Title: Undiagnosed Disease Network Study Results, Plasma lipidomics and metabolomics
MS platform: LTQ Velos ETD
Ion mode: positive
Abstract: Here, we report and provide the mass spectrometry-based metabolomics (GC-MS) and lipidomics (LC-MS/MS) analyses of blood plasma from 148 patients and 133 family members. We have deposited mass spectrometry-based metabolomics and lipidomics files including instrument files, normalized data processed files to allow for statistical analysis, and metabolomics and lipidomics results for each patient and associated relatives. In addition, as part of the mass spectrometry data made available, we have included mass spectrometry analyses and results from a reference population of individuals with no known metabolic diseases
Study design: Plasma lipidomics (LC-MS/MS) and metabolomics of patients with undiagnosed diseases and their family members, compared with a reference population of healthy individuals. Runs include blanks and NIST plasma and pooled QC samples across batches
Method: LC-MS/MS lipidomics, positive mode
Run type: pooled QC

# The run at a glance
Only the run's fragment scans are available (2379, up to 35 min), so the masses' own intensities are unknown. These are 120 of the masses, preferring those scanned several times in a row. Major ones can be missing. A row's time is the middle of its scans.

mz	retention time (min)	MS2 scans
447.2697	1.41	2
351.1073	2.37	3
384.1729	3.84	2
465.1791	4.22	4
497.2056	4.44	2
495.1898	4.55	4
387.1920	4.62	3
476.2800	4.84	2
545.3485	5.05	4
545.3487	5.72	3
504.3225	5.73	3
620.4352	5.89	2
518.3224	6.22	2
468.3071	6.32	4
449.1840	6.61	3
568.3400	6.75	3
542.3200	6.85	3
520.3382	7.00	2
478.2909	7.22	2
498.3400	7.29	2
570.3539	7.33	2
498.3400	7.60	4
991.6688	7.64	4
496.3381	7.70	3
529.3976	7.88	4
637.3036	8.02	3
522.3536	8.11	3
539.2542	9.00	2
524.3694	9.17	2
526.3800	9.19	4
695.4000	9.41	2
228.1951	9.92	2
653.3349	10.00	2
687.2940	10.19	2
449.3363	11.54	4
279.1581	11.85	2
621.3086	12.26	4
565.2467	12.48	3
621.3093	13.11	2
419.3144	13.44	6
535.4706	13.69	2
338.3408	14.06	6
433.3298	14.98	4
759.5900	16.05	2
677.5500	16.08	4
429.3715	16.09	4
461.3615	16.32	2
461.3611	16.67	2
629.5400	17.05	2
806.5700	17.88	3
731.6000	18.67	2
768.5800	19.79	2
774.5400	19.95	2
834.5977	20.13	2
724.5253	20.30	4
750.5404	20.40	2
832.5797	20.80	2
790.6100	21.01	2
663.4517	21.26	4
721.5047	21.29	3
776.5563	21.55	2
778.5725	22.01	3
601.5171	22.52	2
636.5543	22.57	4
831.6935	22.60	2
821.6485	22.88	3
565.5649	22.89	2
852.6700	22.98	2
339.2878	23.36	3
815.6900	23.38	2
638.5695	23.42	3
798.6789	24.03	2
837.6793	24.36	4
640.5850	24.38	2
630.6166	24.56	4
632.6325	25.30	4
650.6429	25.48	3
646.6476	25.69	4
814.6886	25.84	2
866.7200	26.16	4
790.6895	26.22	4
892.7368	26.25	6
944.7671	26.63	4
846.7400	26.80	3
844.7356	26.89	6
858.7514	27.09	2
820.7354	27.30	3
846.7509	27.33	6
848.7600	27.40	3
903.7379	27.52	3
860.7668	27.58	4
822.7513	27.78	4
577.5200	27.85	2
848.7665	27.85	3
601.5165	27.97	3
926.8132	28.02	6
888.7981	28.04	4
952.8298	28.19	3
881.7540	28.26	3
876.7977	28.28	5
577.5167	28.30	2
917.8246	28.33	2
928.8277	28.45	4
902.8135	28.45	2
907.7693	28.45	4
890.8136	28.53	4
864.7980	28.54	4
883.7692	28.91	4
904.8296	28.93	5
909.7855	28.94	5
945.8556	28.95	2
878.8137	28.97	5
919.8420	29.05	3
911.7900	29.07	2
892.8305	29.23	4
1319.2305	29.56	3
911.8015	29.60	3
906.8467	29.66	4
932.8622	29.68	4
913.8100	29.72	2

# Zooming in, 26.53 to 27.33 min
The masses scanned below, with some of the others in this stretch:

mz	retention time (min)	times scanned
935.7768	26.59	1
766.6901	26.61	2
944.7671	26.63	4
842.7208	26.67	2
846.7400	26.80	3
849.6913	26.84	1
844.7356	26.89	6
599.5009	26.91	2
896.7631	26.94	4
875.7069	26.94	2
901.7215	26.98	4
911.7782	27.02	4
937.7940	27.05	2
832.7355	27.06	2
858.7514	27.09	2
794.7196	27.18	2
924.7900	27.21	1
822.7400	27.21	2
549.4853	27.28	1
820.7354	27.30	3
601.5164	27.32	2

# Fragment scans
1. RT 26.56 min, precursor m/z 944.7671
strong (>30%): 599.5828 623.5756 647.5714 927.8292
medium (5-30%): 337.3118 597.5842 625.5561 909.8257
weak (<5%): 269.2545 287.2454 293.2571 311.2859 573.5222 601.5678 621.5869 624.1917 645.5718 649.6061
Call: Tentative composition C61H102NO6+.
Peak formulas, by exact mass:
  623.5756 C43H75O2+
  601.5678 C44H73+
  597.5842 C41H75NO+•

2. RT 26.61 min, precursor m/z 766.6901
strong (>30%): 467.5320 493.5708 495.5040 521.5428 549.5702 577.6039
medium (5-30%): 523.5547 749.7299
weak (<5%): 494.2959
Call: Tentative composition C47H92NO6+. A better scan would help confirm this.

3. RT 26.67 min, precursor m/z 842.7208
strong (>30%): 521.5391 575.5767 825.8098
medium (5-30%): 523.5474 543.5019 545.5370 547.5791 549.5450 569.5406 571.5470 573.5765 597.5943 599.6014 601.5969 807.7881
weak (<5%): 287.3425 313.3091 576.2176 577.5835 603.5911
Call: Tentative composition C53H96NO6+.

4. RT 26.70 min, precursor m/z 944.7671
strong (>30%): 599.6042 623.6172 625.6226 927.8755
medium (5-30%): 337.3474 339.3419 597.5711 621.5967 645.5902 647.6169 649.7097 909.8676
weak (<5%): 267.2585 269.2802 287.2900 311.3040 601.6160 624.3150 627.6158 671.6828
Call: The ion is C61H102NO6+. A better scan would help confirm this.

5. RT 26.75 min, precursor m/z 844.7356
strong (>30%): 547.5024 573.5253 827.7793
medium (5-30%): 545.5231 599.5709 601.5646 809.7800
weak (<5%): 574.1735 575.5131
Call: The ion is C53H98NO6+. A better scan would help confirm this. Some main peaks are unassigned, so the spectrum may be mixed.

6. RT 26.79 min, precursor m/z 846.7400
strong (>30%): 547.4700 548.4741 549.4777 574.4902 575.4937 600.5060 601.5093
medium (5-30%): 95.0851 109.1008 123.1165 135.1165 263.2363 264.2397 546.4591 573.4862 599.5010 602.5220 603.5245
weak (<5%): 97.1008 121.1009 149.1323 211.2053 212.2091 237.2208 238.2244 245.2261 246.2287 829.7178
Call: Tentative composition C53H98NO6+. The selected precursor is its M+2 isotope peak.

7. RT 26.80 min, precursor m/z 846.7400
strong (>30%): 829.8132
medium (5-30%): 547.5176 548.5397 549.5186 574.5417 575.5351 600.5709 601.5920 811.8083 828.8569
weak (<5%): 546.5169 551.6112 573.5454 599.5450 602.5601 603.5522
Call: Tentative composition C53H98NO6+. The selected precursor is its M+2 isotope peak.

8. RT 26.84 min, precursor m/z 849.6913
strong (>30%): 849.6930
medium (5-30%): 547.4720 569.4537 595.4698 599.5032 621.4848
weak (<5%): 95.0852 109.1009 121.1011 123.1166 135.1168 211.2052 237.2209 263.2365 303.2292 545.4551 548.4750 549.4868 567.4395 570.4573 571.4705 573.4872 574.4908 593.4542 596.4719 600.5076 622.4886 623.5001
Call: Tentative composition C53H94NaO6+.
Peak formulas, by exact mass:
  849.6930 C53H94NaO6+ precursor
  621.4848 C39H66NaO4+
  599.5032 C39H67O4+
  593.4542 C37H62NaO4+
  573.4872 C37H65O4+
  567.4395 C37H59O4+
  549.4868 C35H65O4+
  547.4720 C35H63O4+
  545.4551 C35H61O4+
  303.2292 C18H32NaO2+
  263.2365 C18H31O+
  237.2209 C16H29O+
  211.2052 C14H27O+
  135.1168 C10H15+
  123.1166 C9H15+
  121.1011 C9H13+
  109.1009 C8H13+
  95.0852 C7H11+

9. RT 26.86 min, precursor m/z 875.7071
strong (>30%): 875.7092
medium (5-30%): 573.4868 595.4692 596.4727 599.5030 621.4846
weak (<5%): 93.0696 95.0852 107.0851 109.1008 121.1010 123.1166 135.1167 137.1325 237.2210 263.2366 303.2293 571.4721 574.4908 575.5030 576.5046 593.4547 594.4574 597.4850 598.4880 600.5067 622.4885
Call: Tentative composition C55H96NaO6+.
Peak formulas, by exact mass:
  875.7092 C55H96NaO6+ precursor
  599.5030 C39H67O4+
  575.5030 C37H67O4+
  573.4868 C37H65O4+
  571.4721 C37H63O4+
  303.2293 C18H32NaO2+
  263.2366 C18H31O+
  237.2210 C16H29O+
  135.1167 C10H15+
  123.1166 C9H15+
  121.1010 C9H13+
  109.1008 C8H13+
  95.0852 C7H11+

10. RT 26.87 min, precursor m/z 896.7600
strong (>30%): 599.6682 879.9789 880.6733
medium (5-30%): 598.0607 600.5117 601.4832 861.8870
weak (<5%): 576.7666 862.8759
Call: Tentative composition C57H100NO6+. The selected precursor is its M+2 isotope peak.

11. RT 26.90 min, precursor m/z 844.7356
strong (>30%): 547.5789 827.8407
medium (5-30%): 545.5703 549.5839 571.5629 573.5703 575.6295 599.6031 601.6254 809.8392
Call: The ion is C53H98NO6+. A better scan would help confirm this.

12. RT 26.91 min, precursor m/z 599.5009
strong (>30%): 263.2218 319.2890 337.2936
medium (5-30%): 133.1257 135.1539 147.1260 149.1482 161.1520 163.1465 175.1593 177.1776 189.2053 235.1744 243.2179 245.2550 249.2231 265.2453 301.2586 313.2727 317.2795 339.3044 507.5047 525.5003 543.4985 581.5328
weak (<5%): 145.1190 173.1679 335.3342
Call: Tentative composition C39H67O4+.

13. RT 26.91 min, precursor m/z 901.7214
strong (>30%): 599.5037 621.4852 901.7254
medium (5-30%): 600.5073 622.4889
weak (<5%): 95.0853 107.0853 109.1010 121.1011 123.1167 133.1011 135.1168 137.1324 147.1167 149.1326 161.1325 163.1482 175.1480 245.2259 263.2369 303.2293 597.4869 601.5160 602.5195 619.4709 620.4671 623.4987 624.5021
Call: Tentative composition C57H98NaO6+.
Peak formulas, by exact mass:
  901.7254 C57H98NaO6+ precursor
  623.4987 C39H68NaO4+
  619.4709 C41H63O4+
  599.5037 C39H67O4+
  597.4869 C39H65O4+
  303.2293 C18H32NaO2+
  263.2369 C18H31O+
  123.1167 C9H15+
  121.1011 C9H13+
  109.1010 C8H13+
  95.0853 C7H11+

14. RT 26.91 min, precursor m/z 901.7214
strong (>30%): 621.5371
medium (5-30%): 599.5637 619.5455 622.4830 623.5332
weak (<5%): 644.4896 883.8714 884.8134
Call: Tentative composition C57H98NaO6+.
Peak formulas, by exact mass:
  619.5455 C43H71O2+

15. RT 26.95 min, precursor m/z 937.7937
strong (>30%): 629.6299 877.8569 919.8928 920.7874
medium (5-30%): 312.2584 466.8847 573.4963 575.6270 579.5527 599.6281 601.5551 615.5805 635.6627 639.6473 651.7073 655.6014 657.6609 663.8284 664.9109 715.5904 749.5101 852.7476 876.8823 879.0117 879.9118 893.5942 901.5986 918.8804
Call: Tentative composition C59H105N2O6+. This ion alone may not settle the call.

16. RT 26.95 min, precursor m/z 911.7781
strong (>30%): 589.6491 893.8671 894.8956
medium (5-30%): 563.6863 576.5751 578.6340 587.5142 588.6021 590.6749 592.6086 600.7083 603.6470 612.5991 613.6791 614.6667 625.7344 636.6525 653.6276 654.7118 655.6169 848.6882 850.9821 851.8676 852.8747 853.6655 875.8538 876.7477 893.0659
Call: Tentative composition C57H103N2O6+. This ion alone may not settle the call.

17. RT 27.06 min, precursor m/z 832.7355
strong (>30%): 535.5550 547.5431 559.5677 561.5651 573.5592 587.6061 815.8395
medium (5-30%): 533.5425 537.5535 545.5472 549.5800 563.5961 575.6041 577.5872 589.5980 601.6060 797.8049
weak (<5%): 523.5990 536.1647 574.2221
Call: The ion is C52H98NO6+. A better scan would help confirm this.

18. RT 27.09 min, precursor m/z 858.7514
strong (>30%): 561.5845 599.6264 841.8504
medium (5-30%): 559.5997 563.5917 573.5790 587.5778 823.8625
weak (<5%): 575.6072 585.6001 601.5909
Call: Tentative composition C54H100NO6+.

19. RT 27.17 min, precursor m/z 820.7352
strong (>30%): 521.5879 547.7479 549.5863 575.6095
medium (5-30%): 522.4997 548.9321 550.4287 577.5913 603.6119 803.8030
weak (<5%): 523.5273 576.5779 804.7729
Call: The ion is C51H98NO6+. A better scan would help confirm this.

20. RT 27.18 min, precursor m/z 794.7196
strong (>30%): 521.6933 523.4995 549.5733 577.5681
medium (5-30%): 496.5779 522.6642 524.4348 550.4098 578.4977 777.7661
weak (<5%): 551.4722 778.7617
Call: Tentative composition C49H96NO6+. A better scan would help confirm this.

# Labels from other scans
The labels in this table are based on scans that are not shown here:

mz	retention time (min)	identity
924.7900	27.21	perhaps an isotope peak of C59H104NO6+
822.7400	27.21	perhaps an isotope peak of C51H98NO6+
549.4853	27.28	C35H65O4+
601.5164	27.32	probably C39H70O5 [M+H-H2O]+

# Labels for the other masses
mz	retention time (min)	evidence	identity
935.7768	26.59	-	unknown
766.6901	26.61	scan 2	tentatively C47H92NO6+
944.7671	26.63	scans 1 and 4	tentatively C61H102NO6+
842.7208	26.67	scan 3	tentatively C53H96NO6+
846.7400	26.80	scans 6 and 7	perhaps an isotope peak of C53H98NO6+
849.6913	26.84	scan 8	tentatively C53H94NaO6+
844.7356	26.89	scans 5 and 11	probably C53H98NO6+ (the spectrum may be mixed)
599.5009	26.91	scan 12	tentatively C39H67O4+
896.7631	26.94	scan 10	perhaps an isotope peak of C57H100NO6+
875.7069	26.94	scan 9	tentatively C55H96NaO6+
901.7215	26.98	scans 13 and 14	tentatively C57H98NaO6+
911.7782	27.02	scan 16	tentatively C57H103N2O6+
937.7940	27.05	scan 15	tentatively C59H105N2O6+
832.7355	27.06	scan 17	probably C52H98NO6+
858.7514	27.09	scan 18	tentatively C54H100NO6+
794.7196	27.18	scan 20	tentatively C49H96NO6+
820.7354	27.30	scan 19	probably C51H98NO6+